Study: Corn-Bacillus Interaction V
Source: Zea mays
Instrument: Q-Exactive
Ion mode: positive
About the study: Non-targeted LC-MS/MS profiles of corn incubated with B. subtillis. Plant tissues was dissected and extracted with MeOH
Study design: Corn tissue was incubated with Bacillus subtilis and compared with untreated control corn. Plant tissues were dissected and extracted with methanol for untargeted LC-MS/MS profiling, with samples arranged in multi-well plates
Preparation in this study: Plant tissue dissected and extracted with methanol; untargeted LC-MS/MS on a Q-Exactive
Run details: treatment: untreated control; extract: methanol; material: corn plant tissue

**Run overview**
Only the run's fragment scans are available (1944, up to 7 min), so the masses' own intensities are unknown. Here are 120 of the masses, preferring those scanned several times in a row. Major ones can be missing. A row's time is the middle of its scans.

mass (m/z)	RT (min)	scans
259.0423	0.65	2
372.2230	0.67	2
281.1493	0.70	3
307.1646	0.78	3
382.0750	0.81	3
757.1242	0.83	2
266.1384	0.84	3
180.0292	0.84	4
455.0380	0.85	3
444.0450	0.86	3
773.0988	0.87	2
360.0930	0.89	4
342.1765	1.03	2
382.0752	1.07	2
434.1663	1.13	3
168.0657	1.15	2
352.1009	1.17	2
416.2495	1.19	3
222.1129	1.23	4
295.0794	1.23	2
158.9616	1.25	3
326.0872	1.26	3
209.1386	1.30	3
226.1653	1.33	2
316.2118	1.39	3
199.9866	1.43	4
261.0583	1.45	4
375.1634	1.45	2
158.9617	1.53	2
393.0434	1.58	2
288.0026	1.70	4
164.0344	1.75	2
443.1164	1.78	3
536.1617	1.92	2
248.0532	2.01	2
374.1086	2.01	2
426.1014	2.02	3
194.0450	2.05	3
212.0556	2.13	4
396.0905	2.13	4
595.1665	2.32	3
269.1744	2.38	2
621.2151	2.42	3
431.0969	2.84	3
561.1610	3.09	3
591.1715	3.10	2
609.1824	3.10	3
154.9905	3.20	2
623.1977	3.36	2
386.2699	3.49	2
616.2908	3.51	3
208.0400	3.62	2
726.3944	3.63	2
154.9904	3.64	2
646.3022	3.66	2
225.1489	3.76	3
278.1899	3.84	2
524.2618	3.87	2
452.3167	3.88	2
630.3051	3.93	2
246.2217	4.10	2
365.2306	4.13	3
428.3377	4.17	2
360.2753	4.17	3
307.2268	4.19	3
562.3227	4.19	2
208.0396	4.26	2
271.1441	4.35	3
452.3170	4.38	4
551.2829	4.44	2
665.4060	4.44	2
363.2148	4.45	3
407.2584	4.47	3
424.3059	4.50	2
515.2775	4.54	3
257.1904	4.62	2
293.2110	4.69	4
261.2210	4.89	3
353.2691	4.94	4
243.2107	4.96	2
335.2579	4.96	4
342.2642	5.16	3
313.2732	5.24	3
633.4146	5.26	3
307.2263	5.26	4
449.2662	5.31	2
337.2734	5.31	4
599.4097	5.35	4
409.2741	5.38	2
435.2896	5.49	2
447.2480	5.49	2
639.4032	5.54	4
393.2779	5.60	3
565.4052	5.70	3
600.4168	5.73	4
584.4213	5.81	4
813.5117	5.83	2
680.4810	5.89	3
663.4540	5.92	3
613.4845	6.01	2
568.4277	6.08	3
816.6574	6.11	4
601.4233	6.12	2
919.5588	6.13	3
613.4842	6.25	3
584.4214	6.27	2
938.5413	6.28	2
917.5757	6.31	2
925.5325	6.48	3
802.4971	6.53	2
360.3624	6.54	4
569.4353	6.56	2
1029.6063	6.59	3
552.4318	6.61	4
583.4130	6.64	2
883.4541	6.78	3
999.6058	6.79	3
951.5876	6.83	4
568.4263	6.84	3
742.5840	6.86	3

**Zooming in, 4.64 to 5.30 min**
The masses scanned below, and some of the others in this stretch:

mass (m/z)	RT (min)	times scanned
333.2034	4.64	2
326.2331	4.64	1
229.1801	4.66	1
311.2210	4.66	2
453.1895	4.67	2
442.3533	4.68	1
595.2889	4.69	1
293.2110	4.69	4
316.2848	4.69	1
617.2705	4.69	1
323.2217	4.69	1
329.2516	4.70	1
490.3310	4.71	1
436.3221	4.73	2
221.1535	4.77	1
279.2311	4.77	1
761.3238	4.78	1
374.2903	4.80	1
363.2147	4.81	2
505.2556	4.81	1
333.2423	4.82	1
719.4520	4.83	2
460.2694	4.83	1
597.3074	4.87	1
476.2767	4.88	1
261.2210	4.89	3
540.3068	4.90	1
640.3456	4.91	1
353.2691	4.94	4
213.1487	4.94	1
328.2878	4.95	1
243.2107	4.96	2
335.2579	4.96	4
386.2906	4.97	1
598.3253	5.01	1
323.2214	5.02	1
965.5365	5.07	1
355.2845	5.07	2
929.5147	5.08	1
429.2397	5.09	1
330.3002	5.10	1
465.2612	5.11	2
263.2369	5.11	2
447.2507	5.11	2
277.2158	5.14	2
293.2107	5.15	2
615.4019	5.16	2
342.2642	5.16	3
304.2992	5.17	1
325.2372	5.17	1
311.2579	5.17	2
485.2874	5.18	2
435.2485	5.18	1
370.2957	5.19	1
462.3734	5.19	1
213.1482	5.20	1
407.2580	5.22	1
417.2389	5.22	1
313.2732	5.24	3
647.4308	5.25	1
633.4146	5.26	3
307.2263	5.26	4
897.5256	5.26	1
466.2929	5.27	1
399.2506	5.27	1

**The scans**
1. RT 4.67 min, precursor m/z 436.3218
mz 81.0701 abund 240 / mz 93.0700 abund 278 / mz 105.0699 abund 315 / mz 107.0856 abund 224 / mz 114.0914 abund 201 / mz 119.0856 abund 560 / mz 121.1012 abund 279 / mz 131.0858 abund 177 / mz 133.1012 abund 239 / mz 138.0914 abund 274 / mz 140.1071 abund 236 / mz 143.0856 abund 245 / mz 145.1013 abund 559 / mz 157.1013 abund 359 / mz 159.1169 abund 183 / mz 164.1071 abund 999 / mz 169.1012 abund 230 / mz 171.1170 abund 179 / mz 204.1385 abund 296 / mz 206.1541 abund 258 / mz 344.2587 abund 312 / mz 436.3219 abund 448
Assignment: Level 4: C29H42NO2+.
Peaks:
  81.0701: C6H9+
  93.0700: C7H9+
  105.0699: C8H9+
  107.0856: C8H11+
  114.0914: C6H12NO+
  119.0856: C9H11+
  131.0858: C10H11+
  133.1012: C10H13+
  138.0914: C8H12NO+
  140.1071: C8H14NO+
  143.0856: C11H11+
  145.1013: C11H13+
  157.1013: C12H13+
  159.1169: C12H15+
  164.1071: C10H14NO+
  169.1012: C13H13+
  171.1170: C13H15+
  204.1385: C13H18NO+
  206.1541: C13H20NO+
  344.2587: C22H34NO2+ (loss of C7H8)
  436.3219: precursor

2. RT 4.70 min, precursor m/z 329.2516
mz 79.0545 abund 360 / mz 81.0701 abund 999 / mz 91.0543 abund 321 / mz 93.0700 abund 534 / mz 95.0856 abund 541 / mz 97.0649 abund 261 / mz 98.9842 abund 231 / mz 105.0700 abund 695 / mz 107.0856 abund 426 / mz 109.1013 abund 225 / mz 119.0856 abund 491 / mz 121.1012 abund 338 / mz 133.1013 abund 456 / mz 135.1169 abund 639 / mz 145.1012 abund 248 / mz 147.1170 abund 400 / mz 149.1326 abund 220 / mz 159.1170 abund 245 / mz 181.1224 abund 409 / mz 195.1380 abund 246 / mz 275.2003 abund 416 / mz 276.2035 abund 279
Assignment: Ion formula probably C18H34NO4+. What was isolated is the M+1 isotope of that ion.

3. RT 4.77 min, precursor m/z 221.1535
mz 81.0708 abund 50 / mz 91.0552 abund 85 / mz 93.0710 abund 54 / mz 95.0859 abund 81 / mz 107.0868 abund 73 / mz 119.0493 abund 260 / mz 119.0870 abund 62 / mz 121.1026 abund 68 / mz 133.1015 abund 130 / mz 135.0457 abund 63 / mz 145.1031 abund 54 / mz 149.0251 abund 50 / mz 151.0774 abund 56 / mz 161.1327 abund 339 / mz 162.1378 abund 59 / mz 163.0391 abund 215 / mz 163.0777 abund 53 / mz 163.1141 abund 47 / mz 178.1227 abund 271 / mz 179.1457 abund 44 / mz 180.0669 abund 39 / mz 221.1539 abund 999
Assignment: Ion formula C14H21O2+; adduct and structure open. Possibly formed in the source.

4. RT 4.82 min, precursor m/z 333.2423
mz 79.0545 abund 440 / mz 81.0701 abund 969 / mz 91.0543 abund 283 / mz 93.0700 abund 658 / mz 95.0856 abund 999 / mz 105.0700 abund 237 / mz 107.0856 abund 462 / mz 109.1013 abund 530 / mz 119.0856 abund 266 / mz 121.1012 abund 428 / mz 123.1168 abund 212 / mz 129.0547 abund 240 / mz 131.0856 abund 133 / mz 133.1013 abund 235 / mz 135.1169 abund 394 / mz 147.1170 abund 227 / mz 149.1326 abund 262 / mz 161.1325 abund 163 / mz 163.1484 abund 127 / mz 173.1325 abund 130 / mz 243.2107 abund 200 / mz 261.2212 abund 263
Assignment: Ion formula C21H33O3+; adduct and structure open.
Peaks:
  79.0545: C6H7+
  81.0701: C6H9+
  91.0543: C7H7+
  93.0700: C7H9+
  95.0856: C7H11+
  105.0700: C8H9+
  107.0856: C8H11+
  109.1013: C8H13+
  119.0856: C9H11+
  123.1168: C9H15+
  129.0547: C6H9O3+
  131.0856: C10H11+
  133.1013: C10H13+
  135.1169: C10H15+
  147.1170: C11H15+
  149.1326: C11H17+
  161.1325: C12H17+
  163.1484: C12H19+
  173.1325: C13H17+
  243.2107: C18H27+ (loss of C3H6O3)
  261.2212: C18H29O+ (loss of C3H4O2)

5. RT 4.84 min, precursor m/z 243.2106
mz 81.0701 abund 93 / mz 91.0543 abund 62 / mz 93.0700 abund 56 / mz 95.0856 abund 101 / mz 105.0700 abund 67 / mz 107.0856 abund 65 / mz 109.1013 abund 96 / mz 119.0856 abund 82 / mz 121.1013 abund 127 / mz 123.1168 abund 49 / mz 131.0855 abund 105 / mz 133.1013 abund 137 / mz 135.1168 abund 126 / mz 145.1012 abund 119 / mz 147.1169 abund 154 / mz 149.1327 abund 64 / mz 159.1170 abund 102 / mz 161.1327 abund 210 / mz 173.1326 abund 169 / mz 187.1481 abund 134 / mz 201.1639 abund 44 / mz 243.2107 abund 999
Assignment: Ion formula C18H27+; adduct and structure open.
Peaks:
  81.0701: C6H9+
  91.0543: C7H7+
  93.0700: C7H9+
  95.0856: C7H11+
  105.0700: C8H9+
  107.0856: C8H11+
  109.1013: C8H13+
  119.0856: C9H11+
  123.1168: C9H15+
  131.0855: C10H11+
  133.1013: C10H13+
  135.1168: C10H15+
  145.1012: C11H13+ (loss of C7H14)
  147.1169: C11H15+ (loss of C7H12)
  149.1327: C11H17+ (loss of C7H10)
  159.1170: C12H15+ (loss of C6H12)
  161.1327: C12H17+ (loss of C6H10)
  173.1326: C13H17+ (loss of C5H10)
  187.1481: C14H19+ (loss of C4H8)
  201.1639: C15H21+ (loss of C3H6)
  243.2107: precursor

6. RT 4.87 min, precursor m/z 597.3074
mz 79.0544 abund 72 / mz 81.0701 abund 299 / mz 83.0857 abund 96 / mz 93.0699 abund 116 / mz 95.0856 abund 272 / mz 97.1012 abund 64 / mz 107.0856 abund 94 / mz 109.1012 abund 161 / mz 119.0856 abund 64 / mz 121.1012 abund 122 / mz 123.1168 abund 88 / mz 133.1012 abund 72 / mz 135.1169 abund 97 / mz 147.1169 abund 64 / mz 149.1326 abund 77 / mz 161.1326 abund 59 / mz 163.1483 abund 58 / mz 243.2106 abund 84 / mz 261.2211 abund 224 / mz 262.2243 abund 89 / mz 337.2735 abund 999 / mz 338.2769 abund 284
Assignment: Tentatively the lipid LPI 18:2 (C27H49O12P, [M+H]+).
Peaks:
  79.0544: C6H7+
  81.0701: C6H9+
  83.0857: C6H11+
  93.0699: C7H9+
  95.0856: C7H11+
  97.1012: C7H13+
  107.0856: C8H11+
  109.1012: C8H13+
  119.0856: C9H11+
  123.1168: C9H15+
  133.1012: C10H13+
  135.1169: C10H15+
  147.1169: C11H15+
  149.1326: C11H17+
  161.1326: C12H17+
  163.1483: C12H19+
  243.2106: C18H27+
  261.2211: C18H29O+
  337.2735: C21H37O3+

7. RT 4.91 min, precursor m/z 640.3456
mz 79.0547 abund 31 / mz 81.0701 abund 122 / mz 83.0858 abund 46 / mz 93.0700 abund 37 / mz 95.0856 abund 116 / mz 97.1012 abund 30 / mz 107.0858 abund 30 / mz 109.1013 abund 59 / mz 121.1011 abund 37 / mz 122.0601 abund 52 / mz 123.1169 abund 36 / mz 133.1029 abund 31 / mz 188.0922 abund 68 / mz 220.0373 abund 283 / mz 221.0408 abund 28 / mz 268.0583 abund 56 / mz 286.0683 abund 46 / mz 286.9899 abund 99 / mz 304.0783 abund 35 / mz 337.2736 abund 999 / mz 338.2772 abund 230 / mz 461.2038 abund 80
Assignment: Likely formula C29H54NO12P ([M+H]+, ion C29H55NO12P+). Likely class: Glycerophospholipids.
Peaks:
  81.0701: C6H9+
  83.0858: C6H11+
  95.0856: C7H11+
  109.1013: C8H13+
  122.0601: C7H8NO+
  188.0922: C8H14NO4+
  220.0373: C7H11NO5P+
  268.0583: C8H15NO7P+
  286.0683: C8H17NO8P+
  337.2736: C21H37O3+
Chance of each structure for C29H54NO12P [M+H]+:
  19% CCCCCC=CCC=CCCCCCCCC(=O)OC(CO)COP(=O)(O)OCCNCC1(O)OCC(O)C(O)C1O
  18% CCCCCC=CCC=CCCCCCCCC(=O)OCC(O)COP(=O)(O)OCCNCC1(O)OCC(O)C(O)C1O
  63% other

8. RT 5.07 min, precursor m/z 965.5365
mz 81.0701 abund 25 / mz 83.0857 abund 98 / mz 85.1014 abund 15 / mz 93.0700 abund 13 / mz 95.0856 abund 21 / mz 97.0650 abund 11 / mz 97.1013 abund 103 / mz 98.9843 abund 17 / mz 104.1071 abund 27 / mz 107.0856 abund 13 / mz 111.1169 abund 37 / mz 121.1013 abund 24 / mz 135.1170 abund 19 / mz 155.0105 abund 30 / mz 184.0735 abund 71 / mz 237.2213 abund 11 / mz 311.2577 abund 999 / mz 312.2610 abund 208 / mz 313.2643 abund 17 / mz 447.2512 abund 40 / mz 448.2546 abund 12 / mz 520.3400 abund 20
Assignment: Ion formula probably C44H87O18P2+.
Peaks:
  83.0857: C6H11+
  97.1013: C7H13+
  311.2577: C19H35O3+

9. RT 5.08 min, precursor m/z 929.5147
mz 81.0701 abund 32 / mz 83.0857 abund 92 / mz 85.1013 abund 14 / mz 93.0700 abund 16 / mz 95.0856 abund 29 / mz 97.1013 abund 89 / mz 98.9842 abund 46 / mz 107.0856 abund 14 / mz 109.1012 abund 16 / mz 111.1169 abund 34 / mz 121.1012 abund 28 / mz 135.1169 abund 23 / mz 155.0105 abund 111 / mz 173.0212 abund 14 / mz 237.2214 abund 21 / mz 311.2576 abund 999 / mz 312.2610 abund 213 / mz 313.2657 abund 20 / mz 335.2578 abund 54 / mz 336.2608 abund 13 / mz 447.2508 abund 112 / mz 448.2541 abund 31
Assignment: By mass alone: 97.1013 C7H13+, 83.0857 C6H11+.

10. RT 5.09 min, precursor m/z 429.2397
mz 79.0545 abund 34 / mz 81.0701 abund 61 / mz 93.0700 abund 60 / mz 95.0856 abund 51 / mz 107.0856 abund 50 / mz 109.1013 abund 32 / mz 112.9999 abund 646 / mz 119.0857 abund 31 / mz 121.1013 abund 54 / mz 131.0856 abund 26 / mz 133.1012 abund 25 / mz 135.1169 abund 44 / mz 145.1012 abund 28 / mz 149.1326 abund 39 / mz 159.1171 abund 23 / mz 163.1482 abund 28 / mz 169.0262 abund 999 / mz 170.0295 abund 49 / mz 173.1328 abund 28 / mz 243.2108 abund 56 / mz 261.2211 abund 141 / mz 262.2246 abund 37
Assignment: Ranked ion formulas (unconfirmed): C22H38O6P+, score 0.79; C27H34NaO3+, score 0.09. The first would be C22H37O6P as [M+H]+. Under C22H38O6P+: fragments: 261.2211 C18H29O+, 243.2108 C18H27+, 169.0262 C4H10O5P+, 135.1169 C10H15+, 112.9999 CH6O4P+, 107.0856 C8H11+, 95.0856 C7H11+, 93.0700 C7H9+, 81.0701 C6H9+.

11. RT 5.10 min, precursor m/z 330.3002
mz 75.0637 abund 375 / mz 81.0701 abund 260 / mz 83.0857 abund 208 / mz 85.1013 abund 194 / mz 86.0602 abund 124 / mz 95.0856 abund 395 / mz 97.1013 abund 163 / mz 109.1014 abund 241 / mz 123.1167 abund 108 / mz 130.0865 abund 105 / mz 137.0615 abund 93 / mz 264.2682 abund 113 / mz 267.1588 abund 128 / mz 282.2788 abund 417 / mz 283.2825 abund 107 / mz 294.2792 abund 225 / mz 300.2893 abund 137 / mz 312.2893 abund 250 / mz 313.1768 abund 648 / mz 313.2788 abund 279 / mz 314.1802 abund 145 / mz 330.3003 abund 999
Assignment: Ion formula C19H40NO3+; adduct and structure open.
Peaks:
  81.0701: C6H9+
  83.0857: C6H11+
  85.1013: C6H13+
  86.0602: C4H8NO+
  95.0856: C7H11+
  97.1013: C7H13+
  109.1014: C8H13+
  123.1167: C9H15+
  130.0865: C6H12NO2+
  264.2682: C18H34N+
  282.2788: C18H36NO+ (loss of CH4O2)
  294.2792: C19H36NO+ (loss of 2 H2O)
  300.2893: C18H38NO2+ (loss of CH2O)
  312.2893: C19H38NO2+ (loss of H2O)
  330.3003: precursor

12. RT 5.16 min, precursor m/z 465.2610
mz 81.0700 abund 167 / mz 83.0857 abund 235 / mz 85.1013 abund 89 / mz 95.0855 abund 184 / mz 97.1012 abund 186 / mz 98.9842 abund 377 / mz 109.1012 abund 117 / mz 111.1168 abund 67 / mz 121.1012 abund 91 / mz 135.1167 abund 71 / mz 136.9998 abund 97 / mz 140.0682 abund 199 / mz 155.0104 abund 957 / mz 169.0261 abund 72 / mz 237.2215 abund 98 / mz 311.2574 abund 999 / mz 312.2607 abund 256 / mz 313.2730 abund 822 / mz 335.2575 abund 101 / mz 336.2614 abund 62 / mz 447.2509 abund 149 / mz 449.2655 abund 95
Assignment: Ion formula probably C22H42O8P+. Likely class: Glycerophospholipids.
Peaks:
  81.0700: C6H9+
  83.0857: C6H11+
  85.1013: C6H13+
  95.0855: C7H11+
  97.1012: C7H13+
  98.9842: H4O4P+
  109.1012: C8H13+
  111.1168: C8H15+
  135.1167: C10H15+
  136.9998: C3H6O4P+
  155.0104: C3H8O5P+
  169.0261: C4H10O5P+
  237.2215: C16H29O+
  311.2574: C19H35O3+
  313.2730: C19H37O3+
  335.2575: C21H35O3+
  447.2509: C22H40O7P+ (loss of H2O)

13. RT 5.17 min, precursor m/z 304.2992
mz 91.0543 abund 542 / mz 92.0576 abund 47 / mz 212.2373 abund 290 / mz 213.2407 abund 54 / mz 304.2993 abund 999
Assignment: [M]+ of C21H38N; a weak lead is Benzododecinium, CCCCCCCCCCCC[N+](C)(C)Cc1ccccc1 or something close to it. Likely class: Benzene and substituted derivatives.
Peaks:
  91.0543: C7H7+
  212.2373: C14H30N+ (loss of C7H8)
  304.2993: precursor

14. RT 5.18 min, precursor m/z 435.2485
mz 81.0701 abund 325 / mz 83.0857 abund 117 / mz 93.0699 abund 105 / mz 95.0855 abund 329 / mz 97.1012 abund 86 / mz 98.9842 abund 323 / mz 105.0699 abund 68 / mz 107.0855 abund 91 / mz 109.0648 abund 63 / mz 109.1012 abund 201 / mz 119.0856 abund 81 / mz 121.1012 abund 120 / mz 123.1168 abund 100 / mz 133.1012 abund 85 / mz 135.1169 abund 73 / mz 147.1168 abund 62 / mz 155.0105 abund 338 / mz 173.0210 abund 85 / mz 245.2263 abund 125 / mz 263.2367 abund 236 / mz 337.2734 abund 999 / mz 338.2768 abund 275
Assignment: Tentatively the lipid LPA 18:2 (C21H39O7P, [M+H]+).
Peaks:
  81.0701: C6H9+
  83.0857: C6H11+
  93.0699: C7H9+
  95.0855: C7H11+
  97.1012: C7H13+
  98.9842: H4O4P+
  105.0699: C8H9+
  107.0855: C8H11+
  109.0648: C7H9O+
  109.1012: C8H13+
  119.0856: C9H11+
  123.1168: C9H15+
  133.1012: C10H13+
  135.1169: C10H15+
  147.1168: C11H15+
  155.0105: C3H8O5P+
  173.0210: C3H10O6P+
  245.2263: C18H29+
  263.2367: C18H31O+
  337.2734: C21H37O3+ (loss of H3PO4)

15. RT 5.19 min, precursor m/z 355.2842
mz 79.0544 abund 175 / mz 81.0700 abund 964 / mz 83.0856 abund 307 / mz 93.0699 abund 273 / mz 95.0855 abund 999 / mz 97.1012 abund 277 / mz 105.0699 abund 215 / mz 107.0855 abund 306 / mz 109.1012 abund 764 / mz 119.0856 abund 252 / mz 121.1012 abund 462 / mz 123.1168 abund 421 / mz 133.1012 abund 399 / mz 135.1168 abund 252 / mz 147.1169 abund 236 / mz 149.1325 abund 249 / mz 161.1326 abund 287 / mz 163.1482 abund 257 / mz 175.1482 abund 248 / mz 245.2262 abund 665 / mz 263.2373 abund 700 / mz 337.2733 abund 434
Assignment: Likely formula C21H38O4 ([M+H]+, ion C21H39O4+).
Peaks:
  79.0544: C6H7+
  81.0700: C6H9+
  83.0856: C6H11+
  93.0699: C7H9+
  95.0855: C7H11+
  97.1012: C7H13+
  105.0699: C8H9+
  107.0855: C8H11+
  109.1012: C8H13+
  119.0856: C9H11+
  123.1168: C9H15+
  133.1012: C10H13+
  135.1168: C10H15+
  147.1169: C11H15+
  149.1325: C11H17+
  161.1326: C12H17+
  163.1482: C12H19+
  175.1482: C13H19+
  245.2262: C18H29+
  263.2373: C18H31O+ (loss of C3H8O3)
  337.2733: C21H37O3+ (loss of H2O)

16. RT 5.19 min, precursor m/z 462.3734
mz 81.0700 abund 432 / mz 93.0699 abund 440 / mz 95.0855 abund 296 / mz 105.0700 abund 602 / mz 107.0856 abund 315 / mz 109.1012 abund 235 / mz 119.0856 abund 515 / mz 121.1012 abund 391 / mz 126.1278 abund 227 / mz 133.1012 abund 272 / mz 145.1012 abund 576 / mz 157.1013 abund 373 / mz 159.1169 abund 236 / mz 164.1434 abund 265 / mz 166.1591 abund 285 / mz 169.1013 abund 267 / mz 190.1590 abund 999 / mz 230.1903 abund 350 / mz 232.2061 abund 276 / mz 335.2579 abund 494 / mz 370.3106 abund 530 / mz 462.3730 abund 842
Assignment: Ion C32H48NO+; neutral C32H47NO, RDBE 10; structure open.
Peaks:
  81.0700: C6H9+
  93.0699: C7H9+
  95.0855: C7H11+
  105.0700: C8H9+
  107.0856: C8H11+
  109.1012: C8H13+
  119.0856: C9H11+
  126.1278: C8H16N+
  133.1012: C10H13+
  145.1012: C11H13+
  157.1013: C12H13+
  159.1169: C12H15+
  164.1434: C11H18N+
  166.1591: C11H20N+
  169.1013: C13H13+
  190.1590: C13H20N+
  230.1903: C16H24N+
  232.2061: C16H26N+
  370.3106: C25H40NO+ (loss of C7H8)
  462.3730: precursor

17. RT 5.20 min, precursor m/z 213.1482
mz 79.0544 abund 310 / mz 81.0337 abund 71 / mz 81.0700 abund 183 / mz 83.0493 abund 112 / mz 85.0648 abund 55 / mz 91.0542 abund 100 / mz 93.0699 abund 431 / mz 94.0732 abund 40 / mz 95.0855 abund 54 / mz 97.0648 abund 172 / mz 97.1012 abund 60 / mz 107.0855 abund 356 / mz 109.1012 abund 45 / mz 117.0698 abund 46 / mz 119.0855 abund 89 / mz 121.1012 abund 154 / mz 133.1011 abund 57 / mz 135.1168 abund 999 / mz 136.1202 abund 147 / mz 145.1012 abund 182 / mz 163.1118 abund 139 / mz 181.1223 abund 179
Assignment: Likely formula C12H20O3 ([M+H]+, ion C12H21O3+).
Peaks:
  79.0544: C6H7+
  81.0337: C5H5O+
  81.0700: C6H9+
  83.0493: C5H7O+
  85.0648: C5H9O+
  91.0542: C7H7+
  93.0699: C7H9+
  95.0855: C7H11+
  97.0648: C6H9O+
  97.1012: C7H13+
  107.0855: C8H11+
  109.1012: C8H13+
  117.0698: C9H9+
  119.0855: C9H11+
  133.1011: C10H13+
  135.1168: C10H15+ (loss of C2H6O3)
  145.1012: C11H13+
  163.1118: C11H15O+
  181.1223: C11H17O2+ (loss of CH4O)

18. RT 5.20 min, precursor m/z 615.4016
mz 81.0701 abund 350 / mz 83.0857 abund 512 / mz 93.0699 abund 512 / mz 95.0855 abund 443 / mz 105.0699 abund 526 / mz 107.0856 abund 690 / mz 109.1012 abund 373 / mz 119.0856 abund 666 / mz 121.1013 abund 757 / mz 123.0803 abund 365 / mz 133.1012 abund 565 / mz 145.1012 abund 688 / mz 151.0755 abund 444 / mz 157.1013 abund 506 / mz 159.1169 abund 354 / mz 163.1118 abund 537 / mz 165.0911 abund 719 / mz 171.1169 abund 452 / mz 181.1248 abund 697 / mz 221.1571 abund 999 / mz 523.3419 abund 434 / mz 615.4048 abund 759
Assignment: Ion formula probably C40H55O5+.
Peaks:
  81.0701: C6H9+
  83.0857: C6H11+
  93.0699: C7H9+
  95.0855: C7H11+
  105.0699: C8H9+
  107.0856: C8H11+
  109.1012: C8H13+
  119.0856: C9H11+
  123.0803: C8H11O+
  133.1012: C10H13+
  145.1012: C11H13+
  151.0755: C9H11O2+
  157.1013: C12H13+
  159.1169: C12H15+
  163.1118: C11H15O+
  165.0911: C10H13O2+
  171.1169: C13H15+
  523.3419: C33H47O5+ (loss of C7H8)
  615.4048: precursor

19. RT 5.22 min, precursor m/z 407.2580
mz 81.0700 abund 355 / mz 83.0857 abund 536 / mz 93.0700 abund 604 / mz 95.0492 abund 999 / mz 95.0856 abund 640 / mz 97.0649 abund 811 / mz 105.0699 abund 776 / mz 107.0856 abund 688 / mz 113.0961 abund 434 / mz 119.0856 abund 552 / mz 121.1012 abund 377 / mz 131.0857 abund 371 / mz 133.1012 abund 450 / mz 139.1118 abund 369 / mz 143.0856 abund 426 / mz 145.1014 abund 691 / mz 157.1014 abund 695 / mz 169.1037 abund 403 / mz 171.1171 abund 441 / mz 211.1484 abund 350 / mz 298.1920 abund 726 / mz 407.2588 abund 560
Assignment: Ion formula probably C27H35O3+.
Peaks:
  81.0700: C6H9+
  83.0857: C6H11+
  93.0700: C7H9+
  95.0492: C6H7O+
  95.0856: C7H11+
  97.0649: C6H9O+
  105.0699: C8H9+
  107.0856: C8H11+
  113.0961: C7H13O+
  119.0856: C9H11+
  131.0857: C10H11+
  133.1012: C10H13+
  139.1118: C9H15O+
  143.0856: C11H11+
  145.1014: C11H13+
  157.1014: C12H13+
  171.1171: C13H15+
  211.1484: C16H19+
  298.1920: C20H26O2+•
  407.2588: precursor

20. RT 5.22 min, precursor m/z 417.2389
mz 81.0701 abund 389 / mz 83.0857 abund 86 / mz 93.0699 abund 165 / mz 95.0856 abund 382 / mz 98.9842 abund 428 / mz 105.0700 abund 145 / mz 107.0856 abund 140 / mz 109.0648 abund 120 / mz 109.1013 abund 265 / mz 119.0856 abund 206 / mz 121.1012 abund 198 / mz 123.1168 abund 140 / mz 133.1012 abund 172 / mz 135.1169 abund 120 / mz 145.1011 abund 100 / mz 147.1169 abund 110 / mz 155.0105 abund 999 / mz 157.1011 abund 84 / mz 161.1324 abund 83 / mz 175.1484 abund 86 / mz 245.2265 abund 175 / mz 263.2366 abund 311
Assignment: Appears at about the same time as scan 14, and together they fit one molecule, C21H39O7P, as [M+H]+ there and [M+H-H2O]+ here. That would make the ion C21H38O6P+.
Peaks:
  81.0701: C6H9+
  83.0857: C6H11+
  93.0699: C7H9+
  95.0856: C7H11+
  98.9842: H4O4P+
  105.0700: C8H9+
  107.0856: C8H11+
  109.0648: C7H9O+
  109.1013: C8H13+
  119.0856: C9H11+
  123.1168: C9H15+
  133.1012: C10H13+
  135.1169: C10H15+
  145.1011: C11H13+
  147.1169: C11H15+
  155.0105: C3H8O5P+
  157.1011: C12H13+
  161.1324: C12H17+
  175.1484: C13H19+
  245.2265: C18H29+
  263.2366: C18H31O+
Chance of each structure for C21H37O6P [M+H]+:
  43% CPA(18:2(9Z,12Z)/0:0), CCCCCC=CCC=CCCCCCCCC(=O)OCC1COP(=O)(O)O1
  57% other

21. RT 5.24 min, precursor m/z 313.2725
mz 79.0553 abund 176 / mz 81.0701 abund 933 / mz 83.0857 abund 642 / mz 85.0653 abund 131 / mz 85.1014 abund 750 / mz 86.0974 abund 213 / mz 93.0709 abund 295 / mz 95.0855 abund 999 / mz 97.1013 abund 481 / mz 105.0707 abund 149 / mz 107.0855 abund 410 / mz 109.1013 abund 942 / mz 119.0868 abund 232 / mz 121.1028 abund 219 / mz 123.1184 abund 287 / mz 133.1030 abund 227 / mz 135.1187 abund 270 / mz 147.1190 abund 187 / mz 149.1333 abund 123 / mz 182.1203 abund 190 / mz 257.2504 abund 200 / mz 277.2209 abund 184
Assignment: By mass alone: 109.1013 C8H13+, 107.0855 C8H11+, 105.0707 C8H9+, 97.1013 C7H13+, 95.0855 C7H11+, 85.1014 C6H13+, 85.0653 C5H9O+, 83.0857 C6H11+, 81.0701 C6H9+.

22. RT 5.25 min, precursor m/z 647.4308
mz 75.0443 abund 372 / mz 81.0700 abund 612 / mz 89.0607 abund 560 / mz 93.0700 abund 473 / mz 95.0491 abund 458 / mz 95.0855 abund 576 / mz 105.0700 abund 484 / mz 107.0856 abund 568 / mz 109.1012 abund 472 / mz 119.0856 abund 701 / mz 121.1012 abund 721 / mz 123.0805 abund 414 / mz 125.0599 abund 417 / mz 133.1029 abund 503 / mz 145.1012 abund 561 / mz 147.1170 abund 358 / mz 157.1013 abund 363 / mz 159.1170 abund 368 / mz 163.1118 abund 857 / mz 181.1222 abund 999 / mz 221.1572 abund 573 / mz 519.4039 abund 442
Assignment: Ranked ion formulas (unconfirmed): C41H59O6+, score 0.56. The first would be C41H58O6 as [M+H]+. Under C41H59O6+: assigned ions: 181.1222 C11H17O2+, 163.1118 C11H15O+, 159.1170 C12H15+, 157.1013 C12H13+, 147.1170 C11H15+, 145.1012 C11H13+, 125.0599 C7H9O2+, 123.0805 C8H11O+, 119.0856 C9H11+, 109.1012 C8H13+, 107.0856 C8H11+, 105.0700 C8H9+, 95.0855 C7H11+, 95.0491 C6H7O+, 93.0700 C7H9+, 81.0700 C6H9+, 75.0443 C3H7O2+.

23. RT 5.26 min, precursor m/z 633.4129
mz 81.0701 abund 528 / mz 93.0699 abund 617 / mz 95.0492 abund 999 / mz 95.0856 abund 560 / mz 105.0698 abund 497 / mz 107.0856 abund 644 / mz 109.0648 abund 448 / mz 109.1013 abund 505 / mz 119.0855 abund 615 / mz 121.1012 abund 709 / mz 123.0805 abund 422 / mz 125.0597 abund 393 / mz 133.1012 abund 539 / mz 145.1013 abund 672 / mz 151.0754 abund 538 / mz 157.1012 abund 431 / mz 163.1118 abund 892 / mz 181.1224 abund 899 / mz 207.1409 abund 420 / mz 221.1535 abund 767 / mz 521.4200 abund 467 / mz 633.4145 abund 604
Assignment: Ion formula probably C40H57O6+.
Peaks:
  81.0701: C6H9+
  93.0699: C7H9+
  95.0492: C6H7O+
  95.0856: C7H11+
  105.0698: C8H9+
  107.0856: C8H11+
  109.0648: C7H9O+
  109.1013: C8H13+
  119.0855: C9H11+
  123.0805: C8H11O+
  125.0597: C7H9O2+
  133.1012: C10H13+
  145.1013: C11H13+
  151.0754: C9H11O2+
  157.1012: C12H13+
  163.1118: C11H15O+
  181.1224: C11H17O2+
  221.1535: C14H21O2+
  633.4145: precursor

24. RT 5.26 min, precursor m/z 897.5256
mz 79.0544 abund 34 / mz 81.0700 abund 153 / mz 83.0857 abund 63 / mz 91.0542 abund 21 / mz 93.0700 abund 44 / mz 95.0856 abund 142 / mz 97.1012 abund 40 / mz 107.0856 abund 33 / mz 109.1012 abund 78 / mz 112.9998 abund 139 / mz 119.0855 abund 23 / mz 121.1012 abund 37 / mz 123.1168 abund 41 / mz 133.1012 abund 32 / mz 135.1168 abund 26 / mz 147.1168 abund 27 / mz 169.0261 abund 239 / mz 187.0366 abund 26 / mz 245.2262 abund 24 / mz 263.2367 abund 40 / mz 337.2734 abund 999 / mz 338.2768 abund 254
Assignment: Likely formula C22H41O7P ([2M+H]+, ion C44H83O14P2+). This ion alone may not settle the call.
Peaks:
  81.0700: C6H9+
  83.0857: C6H11+
  93.0700: C7H9+
  95.0856: C7H11+
  97.1012: C7H13+
  109.1012: C8H13+
  112.9998: CH6O4P+
  123.1168: C9H15+
  169.0261: C4H10O5P+
  263.2367: C18H31O+
  337.2734: C21H37O3+

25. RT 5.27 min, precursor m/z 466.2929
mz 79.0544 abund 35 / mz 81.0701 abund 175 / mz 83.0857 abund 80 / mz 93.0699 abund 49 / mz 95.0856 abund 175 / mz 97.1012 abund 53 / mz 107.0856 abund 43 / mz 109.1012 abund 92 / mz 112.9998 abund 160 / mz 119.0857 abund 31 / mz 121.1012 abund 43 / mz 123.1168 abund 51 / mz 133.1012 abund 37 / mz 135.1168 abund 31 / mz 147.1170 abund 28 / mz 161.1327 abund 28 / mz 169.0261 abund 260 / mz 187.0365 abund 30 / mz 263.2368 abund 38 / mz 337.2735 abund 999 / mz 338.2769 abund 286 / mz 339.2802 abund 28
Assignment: Elutes with scan 24, and the two masses fit one molecule, C22H41O7P, as [2M+H]+ there and [M+NH4]+ here. [M+NH4]+ of C22H41O7P; a weak lead is CCCCCC=CCC=CCCCCCCCC(=O)OCC(O)COP(=O)(O)OC or something close to it. Likely class: Glycerophospholipids.
Peaks:
  81.0701: C6H9+
  83.0857: C6H11+
  93.0699: C7H9+
  95.0856: C7H11+
  97.1012: C7H13+
  107.0856: C8H11+
  109.1012: C8H13+
  112.9998: CH6O4P+
  123.1168: C9H15+
  169.0261: C4H10O5P+
  337.2735: C21H37O3+

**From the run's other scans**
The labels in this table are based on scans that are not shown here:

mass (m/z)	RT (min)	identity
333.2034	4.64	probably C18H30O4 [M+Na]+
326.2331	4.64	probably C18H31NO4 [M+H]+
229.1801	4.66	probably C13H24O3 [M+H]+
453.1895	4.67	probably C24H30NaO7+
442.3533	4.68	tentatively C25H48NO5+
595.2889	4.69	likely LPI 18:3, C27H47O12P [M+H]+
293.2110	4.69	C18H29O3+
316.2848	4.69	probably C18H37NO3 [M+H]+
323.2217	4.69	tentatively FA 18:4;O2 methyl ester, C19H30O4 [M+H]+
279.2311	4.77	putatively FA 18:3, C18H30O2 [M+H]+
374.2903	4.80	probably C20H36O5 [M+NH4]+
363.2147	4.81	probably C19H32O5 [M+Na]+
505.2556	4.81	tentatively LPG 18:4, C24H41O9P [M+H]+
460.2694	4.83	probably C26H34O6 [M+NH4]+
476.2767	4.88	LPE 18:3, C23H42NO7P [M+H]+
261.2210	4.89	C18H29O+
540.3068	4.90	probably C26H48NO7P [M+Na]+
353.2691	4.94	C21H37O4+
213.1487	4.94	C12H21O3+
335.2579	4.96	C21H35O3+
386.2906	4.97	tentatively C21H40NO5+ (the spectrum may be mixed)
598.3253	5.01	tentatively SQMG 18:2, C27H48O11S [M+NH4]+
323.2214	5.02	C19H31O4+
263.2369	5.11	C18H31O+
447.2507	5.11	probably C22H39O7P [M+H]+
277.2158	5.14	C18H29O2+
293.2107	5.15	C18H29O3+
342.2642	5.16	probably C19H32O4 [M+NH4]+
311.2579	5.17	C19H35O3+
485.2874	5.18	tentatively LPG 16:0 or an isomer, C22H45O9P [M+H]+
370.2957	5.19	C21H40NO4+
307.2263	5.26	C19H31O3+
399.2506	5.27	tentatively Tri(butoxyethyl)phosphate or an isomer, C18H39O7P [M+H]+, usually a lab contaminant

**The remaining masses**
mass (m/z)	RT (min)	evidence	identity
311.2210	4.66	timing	probably [M+H]+ of the molecule that gives 333.2034 (C18H30O4)
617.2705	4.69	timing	probably [M+Na]+ of the molecule that gives 595.2889 (likely LPI 18:3)
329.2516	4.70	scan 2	perhaps an isotope peak of C18H34NO4+
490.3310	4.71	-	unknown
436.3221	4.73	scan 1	C29H42NO2+
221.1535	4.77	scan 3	probably C14H21O2+
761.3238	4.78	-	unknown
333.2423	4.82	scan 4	C21H33O3+
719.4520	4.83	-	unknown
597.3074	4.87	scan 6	tentatively LPI 18:2, C27H49O12P [M+H]+
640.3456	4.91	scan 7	probably C29H54NO12P [M+H]+
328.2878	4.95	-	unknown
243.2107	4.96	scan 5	C18H27+
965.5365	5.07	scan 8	tentatively C44H87O18P2+
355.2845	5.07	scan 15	probably C21H38O4 [M+H]+
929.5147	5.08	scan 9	unknown
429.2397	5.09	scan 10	unknown
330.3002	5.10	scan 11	C19H40NO3+
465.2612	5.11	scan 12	tentatively C22H42O8P+
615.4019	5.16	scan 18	tentatively C40H55O5+
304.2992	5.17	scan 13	tentatively Benzododecinium or an isomer, C21H38N [M]+, usually a lab contaminant
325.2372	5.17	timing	probably [M+H]+ of the molecule that gives 342.2642 (C19H32O4)
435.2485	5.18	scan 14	tentatively LPA 18:2, C21H39O7P [M+H]+
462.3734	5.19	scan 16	C32H48NO+
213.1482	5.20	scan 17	probably C12H20O3 [M+H]+
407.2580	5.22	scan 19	tentatively C27H35O3+
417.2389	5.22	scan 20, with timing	probably [M+H-H2O]+ of the molecule that gives 435.2485 (tentatively LPA 18:2)
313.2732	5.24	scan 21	unknown
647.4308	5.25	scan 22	unknown
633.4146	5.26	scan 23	tentatively C40H57O6+
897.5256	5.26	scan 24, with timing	probably [2M+H]+ of the molecule that gives 466.2929 (tentatively CCCCCC=CCC=CCCCCCCCC(=O)OCC(O)COP(=O)(O)OC or an isomer)
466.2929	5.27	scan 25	tentatively CCCCCC=CCC=CCCCCCCCC(=O)OCC(O)COP(=O)(O)OC or an isomer, C22H41O7P [M+NH4]+

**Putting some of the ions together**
- At 4.64 min, 2 masses probably come from one molecule, C18H30O4: 333.2034 [M+Na]+ and 311.2210 [M+H]+.
- At 4.69 min, 2 masses probably come from one molecule, likely LPI 18:3 (C27H47O12P): 595.2889 [M+H]+ and 617.2705 [M+Na]+.
- At 5.16 min, 2 masses probably come from one molecule, C19H32O4: 342.2642 [M+NH4]+ and 325.2372 [M+H]+.
- At 5.18 min, 2 masses probably come from one molecule, tentatively LPA 18:2 (C21H39O7P): 435.2485 [M+H]+ and 417.2389 [M+H-H2O]+.
- At 5.27 min, 2 masses probably come from one molecule, tentatively CCCCCC=CCC=CCCCCCCCC(=O)OCC(O)COP(=O)(O)OC or an isomer (C22H41O7P): 466.2929 [M+NH4]+ and 897.5256 [2M+H]+.